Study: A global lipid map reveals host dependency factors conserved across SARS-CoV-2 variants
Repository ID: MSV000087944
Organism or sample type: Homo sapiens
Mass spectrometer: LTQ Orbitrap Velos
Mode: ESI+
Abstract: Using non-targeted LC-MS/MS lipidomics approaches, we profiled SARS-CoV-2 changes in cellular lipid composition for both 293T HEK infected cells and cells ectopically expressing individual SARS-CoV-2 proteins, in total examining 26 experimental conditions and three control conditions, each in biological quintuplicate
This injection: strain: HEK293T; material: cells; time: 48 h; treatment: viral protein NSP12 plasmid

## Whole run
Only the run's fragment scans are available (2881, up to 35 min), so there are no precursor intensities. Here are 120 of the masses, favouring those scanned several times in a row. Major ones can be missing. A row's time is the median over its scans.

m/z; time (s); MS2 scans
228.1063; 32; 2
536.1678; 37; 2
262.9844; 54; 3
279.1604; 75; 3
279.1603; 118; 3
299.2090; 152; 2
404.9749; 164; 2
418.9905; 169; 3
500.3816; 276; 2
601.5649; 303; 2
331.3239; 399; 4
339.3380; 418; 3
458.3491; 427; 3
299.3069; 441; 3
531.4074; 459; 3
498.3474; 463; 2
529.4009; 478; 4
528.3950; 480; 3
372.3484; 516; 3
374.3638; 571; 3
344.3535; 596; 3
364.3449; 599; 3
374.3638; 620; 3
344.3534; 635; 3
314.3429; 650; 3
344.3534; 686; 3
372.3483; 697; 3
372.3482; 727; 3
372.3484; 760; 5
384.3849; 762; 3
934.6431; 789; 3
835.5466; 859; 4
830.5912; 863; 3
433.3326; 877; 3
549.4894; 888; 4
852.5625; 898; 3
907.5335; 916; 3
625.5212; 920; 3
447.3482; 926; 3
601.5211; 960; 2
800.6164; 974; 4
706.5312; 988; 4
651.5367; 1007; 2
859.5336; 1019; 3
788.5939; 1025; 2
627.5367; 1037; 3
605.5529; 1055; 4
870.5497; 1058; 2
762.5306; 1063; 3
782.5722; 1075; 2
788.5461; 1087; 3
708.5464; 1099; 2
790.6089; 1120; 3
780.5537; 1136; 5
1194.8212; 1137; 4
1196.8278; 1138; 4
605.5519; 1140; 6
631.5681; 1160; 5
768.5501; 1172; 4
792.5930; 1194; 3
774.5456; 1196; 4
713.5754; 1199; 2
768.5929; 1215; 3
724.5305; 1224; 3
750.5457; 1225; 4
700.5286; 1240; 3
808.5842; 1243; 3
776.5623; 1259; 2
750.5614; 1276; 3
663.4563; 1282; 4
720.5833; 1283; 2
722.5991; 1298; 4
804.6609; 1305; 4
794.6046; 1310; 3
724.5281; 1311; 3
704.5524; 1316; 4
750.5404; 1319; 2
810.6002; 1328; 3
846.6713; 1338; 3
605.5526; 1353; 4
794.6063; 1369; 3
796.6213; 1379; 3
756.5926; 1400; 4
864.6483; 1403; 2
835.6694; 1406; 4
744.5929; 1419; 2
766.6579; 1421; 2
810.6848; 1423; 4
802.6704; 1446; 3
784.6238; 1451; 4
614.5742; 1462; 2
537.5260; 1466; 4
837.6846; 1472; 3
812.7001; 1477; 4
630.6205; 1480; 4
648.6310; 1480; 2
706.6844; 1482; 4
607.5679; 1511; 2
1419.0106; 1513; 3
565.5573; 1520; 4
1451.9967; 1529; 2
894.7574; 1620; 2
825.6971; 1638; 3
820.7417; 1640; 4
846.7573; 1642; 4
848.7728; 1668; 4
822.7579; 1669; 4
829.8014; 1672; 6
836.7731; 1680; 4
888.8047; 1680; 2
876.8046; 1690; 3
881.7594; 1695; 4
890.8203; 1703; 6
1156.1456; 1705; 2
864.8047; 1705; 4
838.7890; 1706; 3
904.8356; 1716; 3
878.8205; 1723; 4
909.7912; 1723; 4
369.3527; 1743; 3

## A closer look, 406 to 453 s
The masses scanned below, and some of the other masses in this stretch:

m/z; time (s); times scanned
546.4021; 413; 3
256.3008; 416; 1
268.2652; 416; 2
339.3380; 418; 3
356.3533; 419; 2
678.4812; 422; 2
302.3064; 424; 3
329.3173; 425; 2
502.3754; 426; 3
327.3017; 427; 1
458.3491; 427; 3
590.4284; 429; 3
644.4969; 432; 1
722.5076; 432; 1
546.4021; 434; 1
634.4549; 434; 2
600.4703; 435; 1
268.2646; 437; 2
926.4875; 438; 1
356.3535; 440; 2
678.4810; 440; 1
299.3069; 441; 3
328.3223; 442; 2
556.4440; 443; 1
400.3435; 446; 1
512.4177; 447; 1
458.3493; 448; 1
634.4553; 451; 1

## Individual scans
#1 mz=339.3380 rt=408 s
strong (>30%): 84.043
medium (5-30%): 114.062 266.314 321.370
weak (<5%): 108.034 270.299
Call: Ion formula C21H43N2O+; adduct and structure open. This scan alone may not settle the call.

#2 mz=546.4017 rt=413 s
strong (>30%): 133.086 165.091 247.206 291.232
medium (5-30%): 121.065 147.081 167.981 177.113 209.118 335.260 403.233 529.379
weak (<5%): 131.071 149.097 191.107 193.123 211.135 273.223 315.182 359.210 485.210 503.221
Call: Tentatively CCCCCCCCCc1ccc(OCCOCCOCCOCCOCCOCCOCCO)cc1 or a related isomer (C29H52O8, [M+NH4]+).
Assigned peaks: 121.065: C8H9O+; 131.071: C6H11O3+; 147.081: C10H11O+; 149.097: C10H13O+; 165.091: C10H13O2+; 209.118: C12H17O3+; 247.206: C17H27O+; 273.223: C19H29O+; 291.232: C19H31O2+; 403.233: C20H35O8+
Possible structures for C29H52O8 [M+NH4]+ (probability): CCCCCCCCCc1ccc(OCCOCCOCCOCCOCCOCCOCCO)cc1, p=0.21; CCCCCCC(C)(C)c1ccc(OCCOCCOCCOCCOCCOCCOCCO)cc1, p=0.17; something else, p=0.62

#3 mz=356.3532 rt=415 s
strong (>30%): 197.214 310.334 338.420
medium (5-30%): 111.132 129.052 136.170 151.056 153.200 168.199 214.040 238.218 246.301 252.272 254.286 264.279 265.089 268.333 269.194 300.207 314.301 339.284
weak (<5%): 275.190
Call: Ion formula probably C22H46NO2+. Some main peaks are unassigned, so the spectrum may be mixed.

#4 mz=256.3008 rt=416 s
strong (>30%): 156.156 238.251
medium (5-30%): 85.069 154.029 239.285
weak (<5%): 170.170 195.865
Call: Ion formula probably C17H38N+. This scan alone may not settle the call. Some main peaks are unassigned, so the spectrum may be mixed.

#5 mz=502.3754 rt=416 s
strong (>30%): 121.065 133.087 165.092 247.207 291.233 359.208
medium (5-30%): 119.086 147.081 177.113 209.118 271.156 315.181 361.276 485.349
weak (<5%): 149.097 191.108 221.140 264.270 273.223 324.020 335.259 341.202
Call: Tentatively CCCCCCCCCc1ccc(OCCOCCOCCOCCOCCOCCO)cc1 or a related isomer (C27H48O7, [M+NH4]+). Class: Benzene and substituted derivatives.
Assigned peaks: 119.086: C9H11+; 121.065: C8H9O+; 147.081: C10H11O+; 149.097: C10H13O+; 165.092: C10H13O2+; 191.108: C12H15O2+; 209.118: C12H17O3+; 247.207: C17H27O+; 271.156: C14H23O5+; 273.223: C19H29O+; 315.181: C16H27O6+; 359.208: C18H31O7+; 485.349: C27H49O7+
Possible structures for C27H48O7 [M+NH4]+ (probability): CCCCCCCCCc1ccc(OCCOCCOCCOCCOCCOCCO)cc1, p=0.37; CCCCCCC(C)(C)c1ccc(OCCOCCOCCOCCOCCOCCO)cc1, p=0.29; CCC(C)CCC(CC)c1ccc(OCCOCCOCCOCCOCCOCCO)cc1, p=0.04; something else, p=0.30

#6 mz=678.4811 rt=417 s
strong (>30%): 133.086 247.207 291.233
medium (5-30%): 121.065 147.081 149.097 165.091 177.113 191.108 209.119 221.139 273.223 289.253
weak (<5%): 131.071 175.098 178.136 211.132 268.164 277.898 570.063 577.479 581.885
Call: Tentatively CCCCCCCCCc1ccc(OCCOCCOCCOCCOCCOCCOCCOCCOCCOCCO)cc1 or a related isomer (C35H64O11, [M+NH4]+). Class: Phenol ethers.
Assigned peaks: 121.065: C8H9O+; 133.086: C6H13O3+; 147.081: C10H11O+; 149.097: C10H13O+; 165.091: C10H13O2+; 175.098: C8H15O4+; 177.113: C8H17O4+; 191.108: C12H15O2+; 221.139: C10H21O5+; 247.207: C17H27O+; 273.223: C19H29O+; 289.253: C20H33O+; 291.233: C19H31O2+
Possible structures for C35H64O11 [M+NH4]+ (probability): CCCCCCCCCc1ccc(OCCOCCOCCOCCOCCOCCOCCOCCOCCOCCO)cc1, p=0.34; CC(C)CC(C)CC(C)c1ccc(OCCOCCOCCOCCOCCOCCOCCOCCOCCOCCO)cc1, p=0.06; CCC(C)CCC(CC)c1ccc(OCCOCCOCCOCCOCCOCCOCCOCCOCCOCCO)cc1, p=0.06; CCCCCCC(C)(C)c1ccc(OCCOCCOCCOCCOCCOCCOCCOCCOCCOCCO)cc1, p=0.04; CC(C)CCCCCCc1ccc(OCCOCCOCCOCCOCCOCCOCCOCCOCCOCCO)cc1, p=0.03; something else, p=0.47

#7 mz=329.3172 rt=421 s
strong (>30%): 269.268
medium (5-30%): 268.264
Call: Ion formula C19H41N2O2+; adduct and structure open. This scan alone may not settle the call. Some main peaks are unassigned, so the spectrum may be mixed.

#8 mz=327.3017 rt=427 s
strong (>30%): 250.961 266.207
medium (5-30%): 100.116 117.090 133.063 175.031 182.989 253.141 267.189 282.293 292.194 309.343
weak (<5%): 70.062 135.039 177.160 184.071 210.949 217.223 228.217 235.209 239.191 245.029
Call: Ion formula probably C19H39N2O2+. Some main peaks are unassigned, so the spectrum may be mixed.

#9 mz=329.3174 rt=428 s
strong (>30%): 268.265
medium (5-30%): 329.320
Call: Ion formula C19H41N2O2+; adduct and structure open.
Assigned peaks: 268.265: C17H34NO+; 329.320: C19H41N2O2+ precursor
Possible structures for C19H40N2O2 [M+H]+ (probability): N,N-dimethyl-3-(tetradecanoylamino)propan-1-amine oxide, CCCCCCCCCCCCCC(=O)NCCC[N+](C)(C)[O-], p=0.28; N-[2-(2-hydroxyethylamino)ethyl]pentadecanamide, CCCCCCCCCCCCCCC(=O)NCCNCCO, p=0.03; something else, p=0.69

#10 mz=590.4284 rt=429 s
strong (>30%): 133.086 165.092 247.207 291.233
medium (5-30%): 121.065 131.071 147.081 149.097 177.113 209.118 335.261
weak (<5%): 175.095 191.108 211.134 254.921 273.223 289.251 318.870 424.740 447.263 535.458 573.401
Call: Tentatively CCCCCCCCCc1ccc(OCCOCCOCCOCCOCCOCCOCCOCCO)cc1 or a related isomer (C31H56O9, [M+NH4]+).
Assigned peaks: 121.065: C8H9O+; 131.071: C6H11O3+; 147.081: C10H11O+; 149.097: C10H13O+; 165.092: C10H13O2+; 191.108: C12H15O2+; 209.118: C12H17O3+; 247.207: C17H27O+; 273.223: C19H29O+; 291.233: C19H31O2+
Possible structures for C31H56O9 [M+NH4]+ (probability): CCCCCCCCCc1ccc(OCCOCCOCCOCCOCCOCCOCCOCCO)cc1, p=0.29; CCC(C)CCC(CC)c1ccc(OCCOCCOCCOCCOCCOCCOCCOCCO)cc1, p=0.04; CCCCCCC(C)(C)c1ccc(OCCOCCOCCOCCOCCOCCOCCOCCO)cc1, p=0.04; CCCCC(CCCC)c1ccc(OCCOCCOCCOCCOCCOCCOCCOCCO)cc1, p=0.03; something else, p=0.60

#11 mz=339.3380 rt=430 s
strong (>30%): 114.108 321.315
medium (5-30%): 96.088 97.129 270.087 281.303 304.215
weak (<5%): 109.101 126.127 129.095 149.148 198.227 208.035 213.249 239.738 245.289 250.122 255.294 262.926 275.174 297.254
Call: Ion formula probably C21H43N2O+. This scan alone may not settle the call. Some main peaks are unassigned, so the spectrum may be mixed.

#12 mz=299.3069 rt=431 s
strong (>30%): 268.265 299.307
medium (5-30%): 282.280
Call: C18H39N2O+; most likely C18H38N2O as [M+H]+. No structure assigned.
Assigned peaks: 268.265: C17H34NO+; 282.280: C18H36NO+; 299.307: C18H39N2O+ precursor
Possible structures for C18H38N2O [M+H]+ (probability): N-[3-(methylamino)propyl]tetradecanamide, CCCCCCCCCCCCCC(=O)NCCCNC, p=0.39; something else, p=0.61

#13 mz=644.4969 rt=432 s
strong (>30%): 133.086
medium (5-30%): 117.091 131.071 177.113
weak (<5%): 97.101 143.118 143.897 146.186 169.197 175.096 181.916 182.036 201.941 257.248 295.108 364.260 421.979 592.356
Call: Tentatively CCCCCCCCCCCCOCCOCCOCCOCCOCCOCCOCCOCCOCCOCCO or a related isomer (C32H66O11, [M+NH4]+). Class: Organooxygen compounds.
Assigned peaks: 97.101: C7H13+; 117.091: C6H13O2+; 131.071: C6H11O3+; 133.086: C6H13O3+; 177.113: C8H17O4+; 257.248: C16H33O2+

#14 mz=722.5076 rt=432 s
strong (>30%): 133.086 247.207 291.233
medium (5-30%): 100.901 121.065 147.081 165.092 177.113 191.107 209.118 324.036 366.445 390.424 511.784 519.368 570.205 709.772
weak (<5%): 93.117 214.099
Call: Tentatively CCCCCCCCCc1ccc(OCCOCCOCCOCCOCCOCCOCCOCCOCCOCCOCCO)cc1 or a related isomer (C37H68O12, [M+NH4]+). Class: Phenol ethers.
Assigned peaks: 121.065: C8H9O+; 133.086: C6H13O3+; 147.081: C10H11O+; 165.092: C10H13O2+; 177.113: C8H17O4+; 191.107: C12H15O2+; 209.118: C12H17O3+; 247.207: C17H27O+; 291.233: C19H31O2+
Possible structures for C37H68O12 [M+NH4]+ (probability): CCCCCCCCCc1ccc(OCCOCCOCCOCCOCCOCCOCCOCCOCCOCCOCCO)cc1, p=0.39; CCCCCCC(C)(C)c1ccc(OCCOCCOCCOCCOCCOCCOCCOCCOCCOCCOCCO)cc1, p=0.05; CCC(C)CCC(CC)c1ccc(OCCOCCOCCOCCOCCOCCOCCOCCOCCOCCOCCO)cc1, p=0.05; CCCCCC(C)(CC)c1ccc(OCCOCCOCCOCCOCCOCCOCCOCCOCCOCCOCCO)cc1, p=0.04; something else, p=0.47

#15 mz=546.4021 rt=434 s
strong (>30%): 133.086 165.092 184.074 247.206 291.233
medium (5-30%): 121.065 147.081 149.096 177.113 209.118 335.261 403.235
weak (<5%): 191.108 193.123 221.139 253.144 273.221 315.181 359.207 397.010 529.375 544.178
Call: Formula only (level 4): ion C29H56NO8+; adduct uncertain.
Assigned peaks: 121.065: C8H9O+; 147.081: C10H11O+; 149.096: C10H13O+; 165.092: C10H13O2+; 191.108: C12H15O2+; 209.118: C12H17O3+; 247.206: C17H27O+; 291.233: C19H31O2+; 315.181: C16H27O6+; 403.235: C20H35O8+; 529.375: C29H53O8+

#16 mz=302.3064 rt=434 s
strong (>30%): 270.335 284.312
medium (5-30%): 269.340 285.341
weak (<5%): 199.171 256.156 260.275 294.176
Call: Ion formula C18H40NO2+; adduct and structure open. Some main peaks are unassigned, so the spectrum may be mixed.

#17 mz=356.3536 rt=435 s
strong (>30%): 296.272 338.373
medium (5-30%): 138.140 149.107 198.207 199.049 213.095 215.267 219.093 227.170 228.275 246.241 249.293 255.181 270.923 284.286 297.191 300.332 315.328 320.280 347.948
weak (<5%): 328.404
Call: Ion formula probably C22H46NO2+. Some main peaks are unassigned, so the spectrum may be mixed.

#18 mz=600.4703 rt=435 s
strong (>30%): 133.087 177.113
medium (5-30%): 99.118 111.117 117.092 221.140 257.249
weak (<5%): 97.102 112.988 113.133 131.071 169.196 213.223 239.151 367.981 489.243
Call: [M+NH4]+ of C30H62O10; probably Polidocanol, CCCCCCCCCCCCOCCOCCOCCOCCOCCOCCOCCOCCOCCO or a near isomer. Class: Organooxygen compounds.
Assigned peaks: 97.102: C7H13+; 99.118: C7H15+; 111.117: C8H15+; 117.092: C6H13O2+; 131.071: C6H11O3+; 133.087: C6H13O3+; 177.113: C8H17O4+; 221.140: C10H21O5+; 257.249: C16H33O2+

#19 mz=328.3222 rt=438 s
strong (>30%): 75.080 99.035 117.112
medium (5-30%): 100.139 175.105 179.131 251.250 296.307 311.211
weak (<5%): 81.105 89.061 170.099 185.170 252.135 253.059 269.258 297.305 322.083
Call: Ion formula C20H42NO2+; adduct and structure open. Some main peaks are unassigned, so the spectrum may be mixed.

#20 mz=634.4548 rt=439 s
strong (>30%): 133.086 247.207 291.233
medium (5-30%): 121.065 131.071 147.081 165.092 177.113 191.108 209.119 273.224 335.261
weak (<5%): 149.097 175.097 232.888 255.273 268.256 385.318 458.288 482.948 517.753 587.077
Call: Nonoxynol-9, CCCCCCCCCc1ccc(OCCOCCOCCOCCOCCOCCOCCOCCOCCO)cc1 or a close isomer (C33H60O10, [M+NH4]+). Class: Phenol ethers.
Assigned peaks: 121.065: C8H9O+; 131.071: C6H11O3+; 133.086: C6H13O3+; 147.081: C10H11O+; 149.097: C10H13O+; 165.092: C10H13O2+; 175.097: C8H15O4+; 177.113: C8H17O4+; 209.119: C12H17O3+; 247.207: C17H27O+; 291.233: C19H31O2+
Possible structures for C33H60O10 [M+NH4]+ (probability): Nonoxynol-9, CCCCCCCCCc1ccc(OCCOCCOCCOCCOCCOCCOCCOCCOCCO)cc1, p=0.37; CCC(C)CC(C)(CC)c1ccc(OCCOCCOCCOCCOCCOCCOCCOCCOCCO)cc1, p=0.06; CCC(C)CCC(CC)c1ccc(OCCOCCOCCOCCOCCOCCOCCOCCOCCO)cc1, p=0.05; CCCCCCC(C)(C)c1ccc(OCCOCCOCCOCCOCCOCCOCCOCCOCCO)cc1, p=0.04; something else, p=0.48

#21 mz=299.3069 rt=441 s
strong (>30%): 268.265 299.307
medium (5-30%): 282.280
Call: C18H39N2O+; most likely C18H38N2O as [M+H]+. No structure assigned.
Assigned peaks: 268.265: C17H34NO+; 282.280: C18H36NO+; 299.307: C18H39N2O+ precursor
Possible structures for C18H38N2O [M+H]+ (probability): N-[3-(methylamino)propyl]tetradecanamide, CCCCCCCCCCCCCC(=O)NCCCNC, p=0.39; something else, p=0.61

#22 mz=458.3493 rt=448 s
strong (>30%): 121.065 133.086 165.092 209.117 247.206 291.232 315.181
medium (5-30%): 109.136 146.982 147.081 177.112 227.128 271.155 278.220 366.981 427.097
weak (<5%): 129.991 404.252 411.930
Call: C25H48NO6+; most likely C25H44O6 as [M+NH4]+. No structure assigned. Class: Benzene and substituted derivatives.
Assigned peaks: 121.065: C8H9O+; 147.081: C10H11O+; 165.092: C10H13O2+; 209.117: C12H17O3+; 227.128: C12H19O4+; 247.206: C17H27O+; 271.155: C14H23O5+; 315.181: C16H27O6+
Possible structures for C25H44O6 [M+NH4]+ (probability): CCCCCCC(C)(C)c1ccc(OCCOCCOCCOCCOCCO)cc1, p=0.43; CCCCCCCCCc1ccc(OCCOCCOCCOCCOCCO)cc1, p=0.11; CCCCCC(C)(CC)c1ccc(OCCOCCOCCOCCOCCO)cc1, p=0.04; CCC(C)CCC(CC)c1ccc(OCCOCCOCCOCCOCCO)cc1, p=0.04; something else, p=0.38

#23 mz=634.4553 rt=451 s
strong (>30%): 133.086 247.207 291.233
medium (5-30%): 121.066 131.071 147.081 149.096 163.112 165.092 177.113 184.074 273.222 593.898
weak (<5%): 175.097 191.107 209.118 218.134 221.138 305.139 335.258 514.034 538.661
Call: Nonoxynol-9, CCCCCCCCCc1ccc(OCCOCCOCCOCCOCCOCCOCCOCCOCCO)cc1 or a close isomer (C33H60O10, [M+NH4]+). Class: Phenol ethers.
Assigned peaks: 121.066: C8H9O+; 131.071: C6H11O3+; 133.086: C6H13O3+; 147.081: C10H11O+; 149.096: C10H13O+; 163.112: C11H15O+; 165.092: C10H13O2+; 175.097: C8H15O4+; 177.113: C8H17O4+; 191.107: C12H15O2+; 209.118: C12H17O3+; 247.207: C17H27O+; 273.222: C19H29O+; 291.233: C19H31O2+
Possible structures for C33H60O10 [M+NH4]+ (probability): Nonoxynol-9, CCCCCCCCCc1ccc(OCCOCCOCCOCCOCCOCCOCCOCCOCCO)cc1, p=0.37; CCC(C)CC(C)(CC)c1ccc(OCCOCCOCCOCCOCCOCCOCCOCCOCCO)cc1, p=0.06; CCC(C)CCC(CC)c1ccc(OCCOCCOCCOCCOCCOCCOCCOCCOCCO)cc1, p=0.05; CCCCCCC(C)(C)c1ccc(OCCOCCOCCOCCOCCOCCOCCOCCOCCO)cc1, p=0.04; something else, p=0.48

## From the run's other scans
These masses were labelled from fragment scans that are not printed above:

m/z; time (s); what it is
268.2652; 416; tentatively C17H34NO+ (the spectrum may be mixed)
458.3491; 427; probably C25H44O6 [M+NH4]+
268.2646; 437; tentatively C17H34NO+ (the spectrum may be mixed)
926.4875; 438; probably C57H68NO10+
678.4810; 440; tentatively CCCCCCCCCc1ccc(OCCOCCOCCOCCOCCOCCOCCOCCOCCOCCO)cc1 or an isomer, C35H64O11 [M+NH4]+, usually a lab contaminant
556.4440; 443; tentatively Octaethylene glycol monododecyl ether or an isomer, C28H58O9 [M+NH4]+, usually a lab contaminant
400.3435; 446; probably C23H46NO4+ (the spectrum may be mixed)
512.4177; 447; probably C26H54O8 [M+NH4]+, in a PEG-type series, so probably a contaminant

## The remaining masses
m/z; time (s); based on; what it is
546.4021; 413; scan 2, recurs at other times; tentatively CCCCCCCCCc1ccc(OCCOCCOCCOCCOCCOCCOCCO)cc1 or an isomer, C29H52O8 [M+NH4]+, usually a lab contaminant (perhaps background, or a peak's tail)
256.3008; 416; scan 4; tentatively C17H38N+ (the spectrum may be mixed)
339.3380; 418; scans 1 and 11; probably C21H43N2O+
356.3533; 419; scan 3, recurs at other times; tentatively C22H46NO2+ (the spectrum may be mixed) (perhaps background, or a peak's tail)
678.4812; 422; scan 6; tentatively CCCCCCCCCc1ccc(OCCOCCOCCOCCOCCOCCOCCOCCOCCOCCO)cc1 or an isomer, C35H64O11 [M+NH4]+, usually a lab contaminant
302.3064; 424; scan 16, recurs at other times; probably C18H40NO2+ (the spectrum may be mixed) (perhaps background, or a peak's tail)
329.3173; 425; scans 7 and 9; probably C19H41N2O2+ (the spectrum may be mixed)
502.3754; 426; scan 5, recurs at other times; tentatively CCCCCCCCCc1ccc(OCCOCCOCCOCCOCCOCCO)cc1 or an isomer, C27H48O7 [M+NH4]+, usually a lab contaminant (perhaps background, or a peak's tail)
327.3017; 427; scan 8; tentatively C19H39N2O2+ (the spectrum may be mixed)
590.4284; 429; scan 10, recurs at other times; tentatively CCCCCCCCCc1ccc(OCCOCCOCCOCCOCCOCCOCCOCCO)cc1 or an isomer, C31H56O9 [M+NH4]+, usually a lab contaminant (perhaps background, or a peak's tail)
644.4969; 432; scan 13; tentatively CCCCCCCCCCCCOCCOCCOCCOCCOCCOCCOCCOCCOCCOCCO or an isomer, C32H66O11 [M+NH4]+, usually a lab contaminant
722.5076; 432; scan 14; tentatively CCCCCCCCCc1ccc(OCCOCCOCCOCCOCCOCCOCCOCCOCCOCCOCCO)cc1 or an isomer, C37H68O12 [M+NH4]+, usually a lab contaminant
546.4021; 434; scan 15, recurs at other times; C29H56NO8+ (perhaps background, or a peak's tail)
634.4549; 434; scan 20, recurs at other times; Nonoxynol-9 or an isomer, C33H60O10 [M+NH4]+, usually a lab contaminant (perhaps background, or a peak's tail)
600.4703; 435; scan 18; likely Polidocanol or an isomer, C30H62O10 [M+NH4]+, usually a lab contaminant
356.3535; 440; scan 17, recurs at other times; tentatively C22H46NO2+ (the spectrum may be mixed) (perhaps background, or a peak's tail)
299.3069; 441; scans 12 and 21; probably C18H38N2O [M+H]+
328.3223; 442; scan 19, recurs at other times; probably C20H42NO2+ (the spectrum may be mixed) (perhaps background, or a peak's tail)
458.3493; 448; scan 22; probably C25H44O6 [M+NH4]+
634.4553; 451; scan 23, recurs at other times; Nonoxynol-9 or an isomer, C33H60O10 [M+NH4]+, usually a lab contaminant (perhaps background, or a peak's tail)